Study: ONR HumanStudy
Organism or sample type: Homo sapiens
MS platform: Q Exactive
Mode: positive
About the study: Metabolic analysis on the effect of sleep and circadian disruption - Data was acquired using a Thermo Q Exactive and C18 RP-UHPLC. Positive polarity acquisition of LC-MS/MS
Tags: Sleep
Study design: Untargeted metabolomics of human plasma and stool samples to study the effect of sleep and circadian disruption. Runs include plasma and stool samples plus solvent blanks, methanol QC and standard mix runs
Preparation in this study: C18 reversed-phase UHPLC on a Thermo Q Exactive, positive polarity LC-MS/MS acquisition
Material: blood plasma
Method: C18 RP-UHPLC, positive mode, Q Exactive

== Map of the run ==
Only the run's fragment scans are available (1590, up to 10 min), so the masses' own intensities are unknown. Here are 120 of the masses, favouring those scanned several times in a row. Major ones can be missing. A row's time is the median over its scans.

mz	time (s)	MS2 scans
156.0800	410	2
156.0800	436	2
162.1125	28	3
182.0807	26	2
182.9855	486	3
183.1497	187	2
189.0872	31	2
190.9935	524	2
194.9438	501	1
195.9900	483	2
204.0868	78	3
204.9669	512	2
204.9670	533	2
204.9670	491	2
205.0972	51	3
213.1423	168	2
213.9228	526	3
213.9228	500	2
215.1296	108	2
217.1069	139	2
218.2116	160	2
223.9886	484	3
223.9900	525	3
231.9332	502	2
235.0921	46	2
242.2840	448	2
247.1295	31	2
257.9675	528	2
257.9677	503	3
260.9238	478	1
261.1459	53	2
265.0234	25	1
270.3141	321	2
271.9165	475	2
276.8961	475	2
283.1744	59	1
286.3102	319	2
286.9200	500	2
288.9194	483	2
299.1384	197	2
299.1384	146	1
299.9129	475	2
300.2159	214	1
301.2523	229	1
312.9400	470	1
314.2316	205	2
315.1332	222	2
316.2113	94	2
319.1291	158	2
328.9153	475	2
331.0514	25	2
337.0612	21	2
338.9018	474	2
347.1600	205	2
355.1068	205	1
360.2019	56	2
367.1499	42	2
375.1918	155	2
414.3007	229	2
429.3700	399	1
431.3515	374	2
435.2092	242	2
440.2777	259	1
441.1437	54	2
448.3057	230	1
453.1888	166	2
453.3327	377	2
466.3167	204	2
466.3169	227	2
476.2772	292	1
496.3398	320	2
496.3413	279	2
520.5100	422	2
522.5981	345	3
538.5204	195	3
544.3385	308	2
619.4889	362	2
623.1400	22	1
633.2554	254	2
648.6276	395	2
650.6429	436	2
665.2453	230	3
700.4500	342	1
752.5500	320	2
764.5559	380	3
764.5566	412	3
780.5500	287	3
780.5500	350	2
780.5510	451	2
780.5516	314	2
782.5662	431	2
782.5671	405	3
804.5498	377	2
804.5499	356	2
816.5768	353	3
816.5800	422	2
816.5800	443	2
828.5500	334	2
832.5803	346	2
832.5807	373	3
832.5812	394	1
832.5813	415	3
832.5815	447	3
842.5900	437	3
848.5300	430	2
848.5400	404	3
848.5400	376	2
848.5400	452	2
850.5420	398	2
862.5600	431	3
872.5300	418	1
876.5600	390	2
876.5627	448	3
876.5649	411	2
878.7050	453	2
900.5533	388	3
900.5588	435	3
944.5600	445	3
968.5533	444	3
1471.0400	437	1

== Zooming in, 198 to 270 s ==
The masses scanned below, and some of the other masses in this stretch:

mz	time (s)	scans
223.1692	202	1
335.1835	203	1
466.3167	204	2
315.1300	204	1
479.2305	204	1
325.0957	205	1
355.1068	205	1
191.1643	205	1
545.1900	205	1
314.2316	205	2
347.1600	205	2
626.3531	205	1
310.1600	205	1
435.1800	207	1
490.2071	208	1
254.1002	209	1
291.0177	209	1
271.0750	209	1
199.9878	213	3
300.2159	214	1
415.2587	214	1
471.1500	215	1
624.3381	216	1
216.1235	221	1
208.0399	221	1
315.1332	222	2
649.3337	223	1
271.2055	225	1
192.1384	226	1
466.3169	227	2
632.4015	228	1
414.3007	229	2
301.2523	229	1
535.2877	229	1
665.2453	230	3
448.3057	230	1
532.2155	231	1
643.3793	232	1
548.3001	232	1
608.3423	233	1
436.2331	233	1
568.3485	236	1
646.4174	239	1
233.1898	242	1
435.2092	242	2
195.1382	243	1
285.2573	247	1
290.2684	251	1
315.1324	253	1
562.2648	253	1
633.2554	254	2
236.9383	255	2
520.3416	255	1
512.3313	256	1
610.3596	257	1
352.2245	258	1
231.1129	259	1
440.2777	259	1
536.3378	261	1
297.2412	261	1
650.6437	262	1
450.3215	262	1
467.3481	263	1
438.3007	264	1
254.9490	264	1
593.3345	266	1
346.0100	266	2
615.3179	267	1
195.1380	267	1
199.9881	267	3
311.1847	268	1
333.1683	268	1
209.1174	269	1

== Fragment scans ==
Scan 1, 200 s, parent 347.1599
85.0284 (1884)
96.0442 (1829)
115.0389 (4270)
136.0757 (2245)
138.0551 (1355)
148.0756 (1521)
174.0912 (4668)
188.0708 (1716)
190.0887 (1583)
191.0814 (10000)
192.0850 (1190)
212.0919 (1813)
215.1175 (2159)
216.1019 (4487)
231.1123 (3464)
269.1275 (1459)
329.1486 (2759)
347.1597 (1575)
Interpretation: Tentative composition C18H23N2O5+. Estimated probability 0.75.
Peak formulas, by exact mass:
- 85.0284: C4H5O2+
- 96.0442: C5H6NO+
- 115.0389: C5H7O3+
- 136.0757: C8H10NO+
- 138.0551: C7H8NO2+
- 148.0756: C9H10NO+
- 174.0912: C11H12NO+
- 188.0708: C11H10NO2+
- 191.0814: C10H11N2O2+
- 212.0919: C10H14NO4+
- 215.1175: C13H15N2O+
- 216.1019: C13H14NO2+
- 231.1123: C13H15N2O2+
- 269.1275: C16H17N2O2+
- 329.1486: C18H21N2O4+
- 347.1597: C18H23N2O5+ (precursor)

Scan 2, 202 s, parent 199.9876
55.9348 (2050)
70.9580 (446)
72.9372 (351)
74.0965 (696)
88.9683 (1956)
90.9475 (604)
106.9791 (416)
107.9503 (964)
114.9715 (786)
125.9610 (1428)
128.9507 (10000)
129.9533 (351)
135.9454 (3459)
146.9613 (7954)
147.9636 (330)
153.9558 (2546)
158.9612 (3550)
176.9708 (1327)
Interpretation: Reads as inorganic or metal-containing ion. Estimated probability 0.80.

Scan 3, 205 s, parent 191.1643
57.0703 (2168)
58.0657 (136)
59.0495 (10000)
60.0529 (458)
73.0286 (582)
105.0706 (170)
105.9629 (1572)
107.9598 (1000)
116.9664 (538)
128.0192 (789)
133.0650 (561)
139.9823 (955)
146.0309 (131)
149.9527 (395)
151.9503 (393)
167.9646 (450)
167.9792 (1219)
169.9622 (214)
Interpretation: C10H23O3+; most likely C10H22O3 as [M+H]+. No structure assigned. Estimated probability 0.98. Class: Organooxygen compounds.
Chance of each structure for C10H22O3 [M+H]+:
- 0.21 1-(1-butoxypropan-2-yloxy)propan-2-ol, CCCCOCC(C)OCC(C)O
- 0.05 3-(3-butoxypropoxy)propan-1-ol, CCCCOCCCOCCCO (in silico)
- 0.04 2-(2-butoxypropoxy)propan-1-ol, CCCCOC(C)COC(C)CO
- 0.70 none of these
Peak formulas, by exact mass:
- 57.0703: C4H9+
- 59.0495: C3H7O+
- 73.0286: C3H5O2+

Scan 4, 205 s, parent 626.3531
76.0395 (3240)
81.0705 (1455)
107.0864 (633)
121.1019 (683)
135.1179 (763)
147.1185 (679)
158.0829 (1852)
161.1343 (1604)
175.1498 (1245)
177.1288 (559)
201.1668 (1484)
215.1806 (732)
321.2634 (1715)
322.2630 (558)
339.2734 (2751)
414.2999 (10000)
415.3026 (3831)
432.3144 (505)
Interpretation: Tentatively Glycochenodeoxycholic acid 3-glucuronide, CC(CCC(=O)NCC(=O)O)C1CCC2C3C(O)CC4CC(OC5OC(C(=O)O)C(O)C(O)C5O)CCC4(C)C3CCC12C or a related isomer (C32H51NO11, [M+H]+). Estimated probability 0.50. Class: Steroids and steroid derivatives. A better scan would help confirm this.
Chance of each structure for C32H51NO11 [M+H]+:
- 0.16 Glycochenodeoxycholic acid 3-glucuronide, CC(CCC(=O)NCC(=O)O)C1CCC2C3C(O)CC4CC(OC5OC(C(=O)O)C(O)C(O)C5O)CCC4(C)C3CCC12C
- 0.04 CC(CCC(=O)NCC(=O)O)C1CCC2C3CCC4CC(OC5OC(C(=O)O)C(O)C(O)C5O)CCC4(C)C3CC(O)C12C (in silico)
- 0.80 none of these
Peak formulas, by exact mass:
- 76.0395: C2H6NO2+
- 81.0705: C6H9+
- 107.0864: C8H11+
- 121.1019: C9H13+
- 321.2634: C17H37O5+
- 414.2999: C26H40NO3+

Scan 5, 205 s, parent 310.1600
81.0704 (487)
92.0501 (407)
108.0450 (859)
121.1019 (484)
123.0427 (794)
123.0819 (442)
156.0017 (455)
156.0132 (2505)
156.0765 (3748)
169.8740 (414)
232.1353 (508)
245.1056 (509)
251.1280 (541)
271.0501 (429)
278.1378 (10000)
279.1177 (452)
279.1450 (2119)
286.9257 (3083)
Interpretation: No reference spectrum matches. No formula scored well. Fragments with one fitting formula: 156.0765 C6H10N3O2+, 108.0450 C6H6NO+.

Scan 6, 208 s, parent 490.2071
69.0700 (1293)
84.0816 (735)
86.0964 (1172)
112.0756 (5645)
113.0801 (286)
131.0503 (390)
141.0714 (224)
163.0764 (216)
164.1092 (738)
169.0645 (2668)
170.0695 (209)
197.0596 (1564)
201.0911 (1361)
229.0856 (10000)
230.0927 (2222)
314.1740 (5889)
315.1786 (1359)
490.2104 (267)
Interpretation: C25H32NO9+; most likely C25H31NO9 as [M+H]+. No structure assigned. Estimated probability 0.89. Class: Organooxygen compounds.
Chance of each structure for C25H31NO9 [M+H]+:
- 0.15 COc1cc(C=CC=CC=CC(=O)N2CCCCC2)ccc1OC1OC(C(=O)O)C(O)C(O)C1O (in silico)
- 0.85 none of these
Peak formulas, by exact mass:
- 69.0700: C5H9+
- 84.0816: C5H10N+
- 86.0964: C5H12N+
- 112.0756: C6H10NO+
- 169.0645: C12H9O+
- 197.0596: C13H9O2+
- 201.0911: C13H13O2+
- 229.0856: C14H13O3+
- 230.0927: C14H14O3+•
- 314.1740: C19H24NO3+
- 490.2104: C25H32NO9+ (precursor)

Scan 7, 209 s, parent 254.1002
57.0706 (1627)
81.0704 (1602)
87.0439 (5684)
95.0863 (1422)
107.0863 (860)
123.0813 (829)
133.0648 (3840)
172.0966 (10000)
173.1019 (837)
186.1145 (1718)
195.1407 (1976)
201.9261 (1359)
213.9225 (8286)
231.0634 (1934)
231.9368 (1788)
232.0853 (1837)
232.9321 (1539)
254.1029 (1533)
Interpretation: Tentatively 2-[acetyl(2-acetyloxyethyl)amino]ethyl acetate, CC(=O)OCCN(CCOC(C)=O)C(C)=O (C10H17NO5, [M+Na]+). Estimated probability 0.63. Class: Carboxylic acids and derivatives.
Chance of each structure for C10H17NO5 [M+Na]+:
- 0.63 2-[acetyl(2-acetyloxyethyl)amino]ethyl acetate, CC(=O)OCCN(CCOC(C)=O)C(C)=O
- 0.37 none of these
Peak formulas, by exact mass:
- 57.0706: C4H9+
- 81.0704: C6H9+
- 87.0439: C4H7O2+
- 95.0863: C7H11+
- 107.0863: C8H11+
- 123.0813: C8H11O+
- 133.0648: C9H9O+
- 172.0966: C8H14NO3+

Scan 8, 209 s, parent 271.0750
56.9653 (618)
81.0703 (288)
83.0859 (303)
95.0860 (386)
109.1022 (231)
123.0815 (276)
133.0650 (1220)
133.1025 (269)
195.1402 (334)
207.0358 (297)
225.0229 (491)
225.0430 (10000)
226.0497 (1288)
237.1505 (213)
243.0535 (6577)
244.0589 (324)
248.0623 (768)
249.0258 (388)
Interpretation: Reads as siloxane background ion. Estimated probability 0.95.

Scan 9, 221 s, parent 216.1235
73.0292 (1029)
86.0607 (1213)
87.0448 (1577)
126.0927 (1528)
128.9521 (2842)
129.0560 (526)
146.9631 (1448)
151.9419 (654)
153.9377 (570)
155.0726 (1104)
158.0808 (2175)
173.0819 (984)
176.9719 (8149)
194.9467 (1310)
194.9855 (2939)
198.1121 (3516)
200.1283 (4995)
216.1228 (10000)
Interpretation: Tentative composition C10H18NO4+. A better scan would help confirm this.

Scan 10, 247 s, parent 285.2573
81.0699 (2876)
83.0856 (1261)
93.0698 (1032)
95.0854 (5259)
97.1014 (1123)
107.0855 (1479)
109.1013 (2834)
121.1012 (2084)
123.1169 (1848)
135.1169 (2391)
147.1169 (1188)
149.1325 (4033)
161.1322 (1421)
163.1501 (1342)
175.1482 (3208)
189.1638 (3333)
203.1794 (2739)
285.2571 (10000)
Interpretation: Ion formula C21H33+; adduct and structure open. Estimated probability 1.00.
Peak formulas, by exact mass:
- 81.0699: C6H9+
- 83.0856: C6H11+
- 93.0698: C7H9+
- 95.0854: C7H11+
- 97.1014: C7H13+
- 107.0855: C8H11+
- 109.1013: C8H13+
- 121.1012: C9H13+
- 123.1169: C9H15+
- 135.1169: C10H15+
- 147.1169: C11H15+
- 149.1325: C11H17+
- 161.1322: C12H17+
- 175.1482: C13H19+
- 189.1638: C14H21+
- 203.1794: C15H23+
- 285.2571: C21H33+ (precursor)

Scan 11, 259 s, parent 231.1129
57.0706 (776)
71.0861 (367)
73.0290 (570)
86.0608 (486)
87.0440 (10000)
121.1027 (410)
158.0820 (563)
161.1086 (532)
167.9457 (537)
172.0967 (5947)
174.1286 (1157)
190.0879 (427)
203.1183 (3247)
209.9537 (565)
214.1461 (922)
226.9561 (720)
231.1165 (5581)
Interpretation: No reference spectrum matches. No formula scored well. Mass differences fit CO to 203.1183. Fragments with one fitting formula: 87.0440 C4H7O2+, 73.0290 C3H5O2+, 57.0706 C4H9+.

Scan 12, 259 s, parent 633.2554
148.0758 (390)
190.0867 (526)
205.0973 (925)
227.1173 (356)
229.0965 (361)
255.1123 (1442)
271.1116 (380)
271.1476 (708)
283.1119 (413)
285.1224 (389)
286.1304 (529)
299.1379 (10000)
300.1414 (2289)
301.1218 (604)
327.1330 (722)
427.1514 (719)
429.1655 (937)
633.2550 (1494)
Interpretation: Tentative composition C33H37N4O9+. Estimated probability 0.66.
Peak formulas, by exact mass:
- 190.0867: C11H12NO2+
- 205.0973: C11H13N2O2+
- 255.1123: C15H15N2O2+
- 271.1476: C21H19+
- 283.1119: C21H15O+
- 299.1379: C17H19N2O3+
- 301.1218: C21H17O2+
- 327.1330: C18H19N2O4+
- 427.1514: C22H23N2O7+
- 429.1655: C22H25N2O7+
- 633.2550: C33H37N4O9+ (precursor)

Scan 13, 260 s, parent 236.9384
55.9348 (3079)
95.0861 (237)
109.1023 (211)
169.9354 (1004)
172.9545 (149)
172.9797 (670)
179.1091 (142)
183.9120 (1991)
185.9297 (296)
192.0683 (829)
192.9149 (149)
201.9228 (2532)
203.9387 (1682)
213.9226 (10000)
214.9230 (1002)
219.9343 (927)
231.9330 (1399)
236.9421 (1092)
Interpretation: Reads as inorganic or metal-containing ion. Estimated probability 0.80.

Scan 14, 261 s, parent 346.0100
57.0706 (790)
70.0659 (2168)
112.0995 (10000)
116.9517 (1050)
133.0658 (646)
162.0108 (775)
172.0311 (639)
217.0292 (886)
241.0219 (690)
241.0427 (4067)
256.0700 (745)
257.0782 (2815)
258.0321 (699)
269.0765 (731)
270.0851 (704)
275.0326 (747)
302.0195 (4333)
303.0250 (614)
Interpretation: Probably not a sample metabolite as such: iron adduct ion, FeC10H14N2O8+. A better scan would help confirm this. Estimated probability 0.69.

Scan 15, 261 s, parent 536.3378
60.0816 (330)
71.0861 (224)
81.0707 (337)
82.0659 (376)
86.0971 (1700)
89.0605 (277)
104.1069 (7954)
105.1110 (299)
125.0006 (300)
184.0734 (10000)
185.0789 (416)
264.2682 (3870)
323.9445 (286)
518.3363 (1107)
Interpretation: Tentatively the lipid LPC 18:2;O (C26H50NO8P, [M+H]+). Estimated probability 0.92.
Peak formulas, by exact mass:
- 86.0971: C5H12N+
- 104.1069: C5H14NO+
- 184.0734: C5H15NO4P+
- 264.2682: C18H34N+

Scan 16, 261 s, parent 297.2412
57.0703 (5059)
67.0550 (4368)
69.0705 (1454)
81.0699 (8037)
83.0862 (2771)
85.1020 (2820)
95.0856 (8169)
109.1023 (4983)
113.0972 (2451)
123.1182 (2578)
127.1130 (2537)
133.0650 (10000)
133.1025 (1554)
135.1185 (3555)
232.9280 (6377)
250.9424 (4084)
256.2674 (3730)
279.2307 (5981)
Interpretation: Ion formula C18H33O3+; adduct and structure open. A better scan would help confirm this. Estimated probability 0.96.
Peak formulas, by exact mass:
- 57.0703: C4H9+
- 67.0550: C5H7+
- 69.0705: C5H9+
- 81.0699: C6H9+
- 83.0862: C6H11+
- 85.1020: C6H13+
- 95.0856: C7H11+
- 133.0650: C9H9O+
- 279.2307: C18H31O2+

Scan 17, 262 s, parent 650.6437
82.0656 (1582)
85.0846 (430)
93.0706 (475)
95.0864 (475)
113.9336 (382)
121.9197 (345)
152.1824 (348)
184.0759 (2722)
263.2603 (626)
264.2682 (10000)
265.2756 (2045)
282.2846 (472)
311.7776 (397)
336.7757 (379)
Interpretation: Tentatively the lipid Cer 42:1;O2 (C42H83NO3, [M+H]+). Estimated probability 0.56.
Peak formulas, by exact mass:
- 82.0656: C5H8N+
- 93.0706: C7H9+
- 95.0864: C7H11+
- 264.2682: C18H34N+

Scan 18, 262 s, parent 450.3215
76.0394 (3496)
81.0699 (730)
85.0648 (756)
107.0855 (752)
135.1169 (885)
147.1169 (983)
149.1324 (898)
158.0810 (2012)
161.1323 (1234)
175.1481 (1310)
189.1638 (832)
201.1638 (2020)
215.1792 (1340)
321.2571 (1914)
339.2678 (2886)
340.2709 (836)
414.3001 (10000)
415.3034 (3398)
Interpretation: [M+H]+, C26H43NO5, C1CC2C3C(O)CC4CC(O)CCC4(C)C3CCC2(C)C1C(C)CCC(=O)NCC(=O)O, Glycoursodeoxycholic acid [level 2] Alternative with the same formula: glycodeoxycholic acid (CC(CCC(=O)NCC(=O)O)C1CCC2C3CCC4CC(O)CCC4(C)C3CC(O)C12C). Compound class: Steroids and steroid derivatives.
Peak formulas, by exact mass:
- 76.0394: C2H6NO2+
- 81.0699: C6H9+
- 85.0648: C5H9O+
- 107.0855: C8H11+
- 135.1169: C10H15+
- 147.1169: C11H15+
- 149.1324: C11H17+
- 158.0810: C7H12NO3+
- 161.1323: C12H17+
- 175.1481: C13H19+
- 189.1638: C14H21+
- 201.1638: C15H21+
- 215.1792: C16H23+
- 321.2571: C24H33+
- 339.2678: C24H35O+
- 414.3001: C26H40NO3+

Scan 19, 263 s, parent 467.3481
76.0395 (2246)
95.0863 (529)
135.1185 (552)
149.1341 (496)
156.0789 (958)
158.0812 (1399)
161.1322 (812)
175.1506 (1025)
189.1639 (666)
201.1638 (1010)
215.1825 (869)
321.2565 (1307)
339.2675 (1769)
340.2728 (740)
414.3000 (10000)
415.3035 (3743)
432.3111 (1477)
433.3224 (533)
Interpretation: Elutes with scan 18, and together they fit one molecule, C26H43NO5, as [M+H]+ there and [M+NH4]+ here. [M+NH4]+ of C26H43NO5; probably Glycoursodeoxycholic acid, CC(CCC(=O)NCC(=O)O)C1CCC2C3C(O)CC4CC(O)CCC4(C)C3CCC12C or a near isomer. Estimated probability 0.83. Class: Steroids and steroid derivatives.
Peak formulas, by exact mass:
- 76.0395: C2H6NO2+
- 95.0863: C7H11+
- 158.0812: C7H12NO3+
- 161.1322: C12H17+
- 189.1639: C14H21+
- 201.1638: C15H21+
- 321.2565: C24H33+
- 339.2675: C24H35O+
- 414.3000: C26H40NO3+
- 432.3111: C26H42NO4+

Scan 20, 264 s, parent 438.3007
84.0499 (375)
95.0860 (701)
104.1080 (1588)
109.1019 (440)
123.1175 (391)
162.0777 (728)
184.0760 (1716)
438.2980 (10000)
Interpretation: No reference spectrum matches. No formula scored well. Fragments with one fitting formula: 123.1175 C9H15+, 109.1019 C8H13+, 95.0860 C7H11+.

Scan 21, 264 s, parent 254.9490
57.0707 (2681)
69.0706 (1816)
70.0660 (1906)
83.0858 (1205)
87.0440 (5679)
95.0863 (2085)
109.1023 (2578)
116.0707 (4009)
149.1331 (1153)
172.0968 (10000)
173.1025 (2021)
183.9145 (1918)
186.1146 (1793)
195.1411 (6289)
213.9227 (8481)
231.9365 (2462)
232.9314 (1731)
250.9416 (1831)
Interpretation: Reads as inorganic or metal-containing ion. A better scan would help confirm this. Estimated probability 0.78.

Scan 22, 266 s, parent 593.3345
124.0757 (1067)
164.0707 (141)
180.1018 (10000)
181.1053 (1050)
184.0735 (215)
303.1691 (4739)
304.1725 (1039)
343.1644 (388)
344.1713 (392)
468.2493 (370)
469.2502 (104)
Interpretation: Tentatively Urobilinogen, CCC1=C(C)C(Cc2[nH]c(Cc3[nH]c(CC4NC(=O)C(C)=C4CC)c(C)c3CCC(=O)O)c(CCC(=O)O)c2C)NC1=O (C33H44N4O6, [M+H]+). Estimated probability 0.65.
Chance of each structure for C33H44N4O6 [M+H]+:
- 0.65 Urobilinogen, CCC1=C(C)C(Cc2[nH]c(Cc3[nH]c(CC4NC(=O)C(C)=C4CC)c(C)c3CCC(=O)O)c(CCC(=O)O)c2C)NC1=O
- 0.06 CCC1=C(C)C(Cc2[nH]c(Cc3[nH]c(CC4NC(=O)C(CC)=C4C)c(C)c3CCC(=O)O)c(CCC(=O)O)c2C)NC1=O
- 0.29 none of these
Peak formulas, by exact mass:
- 124.0757: C7H10NO+
- 180.1018: C10H14NO2+
- 303.1691: C17H23N2O3+

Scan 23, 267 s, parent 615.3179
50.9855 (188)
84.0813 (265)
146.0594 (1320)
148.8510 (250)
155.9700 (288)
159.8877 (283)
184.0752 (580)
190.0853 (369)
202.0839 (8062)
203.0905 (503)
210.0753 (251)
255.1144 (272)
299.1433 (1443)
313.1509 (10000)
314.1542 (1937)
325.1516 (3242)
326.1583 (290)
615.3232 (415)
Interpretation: Appears at about the same time as scan 22, and the two masses fit one molecule, C33H44N4O6, as [M+H]+ there and [M+Na]+ here. [M+Na]+ of C33H44N4O6, probably Urobilinogen, CCC1=C(C)C(Cc2[nH]c(Cc3[nH]c(CC4NC(=O)C(C)=C4CC)c(C)c3CCC(=O)O)c(CCC(=O)O)c2C)NC1=O. Estimated probability 0.72.
Chance of each structure for C33H44N4O6 [M+Na]+:
- 0.72 Urobilinogen, CCC1=C(C)C(Cc2[nH]c(Cc3[nH]c(CC4NC(=O)C(C)=C4CC)c(C)c3CCC(=O)O)c(CCC(=O)O)c2C)NC1=O
- 0.08 CCC1=C(C)C(Cc2[nH]c(Cc3[nH]c(CC4NC(=O)C(CC)=C4C)c(C)c3CCC(=O)O)c(CCC(=O)O)c2C)NC1=O
- 0.20 none of these
Peak formulas, by exact mass:
- 146.0594: C9H8NO+
- 184.0752: C12H10NO+
- 202.0839: C10H13NNaO2+
- 299.1433: C22H19O+

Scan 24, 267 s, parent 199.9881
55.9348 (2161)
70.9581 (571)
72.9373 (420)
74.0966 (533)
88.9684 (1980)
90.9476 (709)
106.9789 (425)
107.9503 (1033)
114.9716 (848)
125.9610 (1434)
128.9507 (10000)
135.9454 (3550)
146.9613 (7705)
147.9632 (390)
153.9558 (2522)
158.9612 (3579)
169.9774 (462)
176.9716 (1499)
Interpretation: Reads as inorganic or metal-containing ion. Estimated probability 0.80.

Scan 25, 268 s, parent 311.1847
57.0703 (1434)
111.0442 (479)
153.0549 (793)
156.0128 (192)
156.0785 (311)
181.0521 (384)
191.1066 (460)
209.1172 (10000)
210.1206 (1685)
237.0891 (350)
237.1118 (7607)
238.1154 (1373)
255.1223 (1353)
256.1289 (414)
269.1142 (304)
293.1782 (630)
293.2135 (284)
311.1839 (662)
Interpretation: C17H27O5+; most likely C17H26O5 as [M+H]+. No structure assigned. Estimated probability 0.81.
Peak formulas, by exact mass:
- 57.0703: C4H9+
- 111.0442: C6H7O2+
- 153.0549: C8H9O3+
- 191.1066: C12H15O2+
- 209.1172: C12H17O3+
- 237.1118: C13H17O4+
- 255.1223: C13H19O5+
- 311.1839: C17H27O5+ (precursor)

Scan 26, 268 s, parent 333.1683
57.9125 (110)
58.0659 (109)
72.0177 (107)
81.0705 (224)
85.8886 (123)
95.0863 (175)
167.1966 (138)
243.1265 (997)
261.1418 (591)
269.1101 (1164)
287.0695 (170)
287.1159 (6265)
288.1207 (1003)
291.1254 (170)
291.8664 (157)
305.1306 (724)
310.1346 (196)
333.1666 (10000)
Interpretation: Tentative composition C17H26NaO5+. This ion alone may not settle the call.

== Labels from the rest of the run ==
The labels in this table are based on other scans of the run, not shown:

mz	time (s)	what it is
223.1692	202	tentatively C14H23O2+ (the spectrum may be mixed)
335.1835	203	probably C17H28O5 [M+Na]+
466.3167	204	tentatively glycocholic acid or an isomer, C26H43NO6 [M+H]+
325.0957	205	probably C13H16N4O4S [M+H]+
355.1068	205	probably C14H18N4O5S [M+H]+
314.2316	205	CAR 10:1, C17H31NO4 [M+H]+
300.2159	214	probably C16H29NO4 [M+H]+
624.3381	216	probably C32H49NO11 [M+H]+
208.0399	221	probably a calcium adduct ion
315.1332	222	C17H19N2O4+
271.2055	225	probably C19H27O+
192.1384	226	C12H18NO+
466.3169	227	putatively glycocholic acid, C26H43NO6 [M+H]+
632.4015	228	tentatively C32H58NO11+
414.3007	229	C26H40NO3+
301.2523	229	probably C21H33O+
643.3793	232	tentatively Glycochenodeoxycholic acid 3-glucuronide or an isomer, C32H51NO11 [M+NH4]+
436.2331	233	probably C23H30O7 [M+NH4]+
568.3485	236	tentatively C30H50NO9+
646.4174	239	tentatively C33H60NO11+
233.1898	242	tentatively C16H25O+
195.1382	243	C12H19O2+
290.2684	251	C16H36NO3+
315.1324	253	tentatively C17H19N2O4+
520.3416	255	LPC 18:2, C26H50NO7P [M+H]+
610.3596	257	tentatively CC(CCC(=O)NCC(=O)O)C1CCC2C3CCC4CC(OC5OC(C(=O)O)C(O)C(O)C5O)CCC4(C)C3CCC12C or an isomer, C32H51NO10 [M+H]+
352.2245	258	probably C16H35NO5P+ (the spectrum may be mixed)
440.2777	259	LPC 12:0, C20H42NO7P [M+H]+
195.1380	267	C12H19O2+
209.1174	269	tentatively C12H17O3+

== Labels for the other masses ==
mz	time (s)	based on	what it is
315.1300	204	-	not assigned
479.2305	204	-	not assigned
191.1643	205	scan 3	probably C10H22O3 [M+H]+
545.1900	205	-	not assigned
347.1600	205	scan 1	tentatively C18H23N2O5+
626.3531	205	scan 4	tentatively Glycochenodeoxycholic acid 3-glucuronide or an isomer, C32H51NO11 [M+H]+
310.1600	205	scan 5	not assigned
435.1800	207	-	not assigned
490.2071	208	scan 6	probably C25H31NO9 [M+H]+
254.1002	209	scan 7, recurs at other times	tentatively 2-[acetyl(2-acetyloxyethyl)amino]ethyl acetate, C10H17NO5 [M+Na]+, usually a lab contaminant (perhaps background, or a peak's tail)
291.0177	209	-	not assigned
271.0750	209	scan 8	probably a siloxane background ion
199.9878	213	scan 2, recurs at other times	probably an inorganic or metal-containing ion (perhaps background, or a peak's tail)
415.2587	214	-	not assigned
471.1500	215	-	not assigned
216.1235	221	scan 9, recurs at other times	tentatively C10H18NO4+ (perhaps background, or a peak's tail)
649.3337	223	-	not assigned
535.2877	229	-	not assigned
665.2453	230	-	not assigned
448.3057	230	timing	probably [M+H-H2O]+ of the molecule that gives 466.3169 (putatively glycocholic acid)
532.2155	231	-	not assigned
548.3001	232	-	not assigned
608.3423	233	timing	probably [M+H-H2O]+ of the molecule that gives 643.3793 (tentatively Glycochenodeoxycholic acid 3-glucuronide or an isomer)
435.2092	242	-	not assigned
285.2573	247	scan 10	C21H33+
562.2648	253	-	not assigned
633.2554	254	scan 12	tentatively C33H37N4O9+
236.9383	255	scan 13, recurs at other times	probably an inorganic or metal-containing ion (perhaps background, or a peak's tail)
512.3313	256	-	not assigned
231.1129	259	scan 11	not assigned
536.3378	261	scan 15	tentatively LPC 18:2;O, C26H50NO8P [M+H]+
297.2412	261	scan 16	probably C18H33O3+
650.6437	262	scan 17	tentatively Cer 42:1;O2, C42H83NO3 [M+H]+
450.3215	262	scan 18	putatively Glycoursodeoxycholic acid or an isomer, C26H43NO5 [M+H]+
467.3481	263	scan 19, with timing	probably [M+NH4]+ of the molecule that gives 450.3215 (putatively Glycoursodeoxycholic acid or an isomer)
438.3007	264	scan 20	not assigned
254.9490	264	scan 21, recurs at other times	probably an inorganic or metal-containing ion (perhaps background, or a peak's tail)
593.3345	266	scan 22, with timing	probably [M+H]+ of the molecule that gives 615.3179 (likely Urobilinogen)
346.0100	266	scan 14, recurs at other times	probably an iron adduct ion (perhaps background, or a peak's tail)
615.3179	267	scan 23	likely Urobilinogen, C33H44N4O6 [M+Na]+
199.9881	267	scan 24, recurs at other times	probably an inorganic or metal-containing ion (perhaps background, or a peak's tail)
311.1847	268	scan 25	probably C17H26O5 [M+H]+
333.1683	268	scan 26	tentatively C17H26NaO5+

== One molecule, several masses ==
- At 227 s, 2 masses probably come from one molecule, putatively glycocholic acid (C26H43NO6): 466.3169 [M+H]+ and 448.3057 [M+H-H2O]+.
- At 232 s, 2 masses probably come from one molecule, tentatively Glycochenodeoxycholic acid 3-glucuronide or an isomer (C32H51NO11): 643.3793 [M+NH4]+ and 608.3423 [M+H-H2O]+.
- At 262 s, 2 masses probably come from one molecule, putatively Glycoursodeoxycholic acid or an isomer (C26H43NO5): 450.3215 [M+H]+ and 467.3481 [M+NH4]+.
- At 267 s, 2 masses probably come from one molecule, likely Urobilinogen (C33H44N4O6): 615.3179 [M+Na]+ and 593.3345 [M+H]+.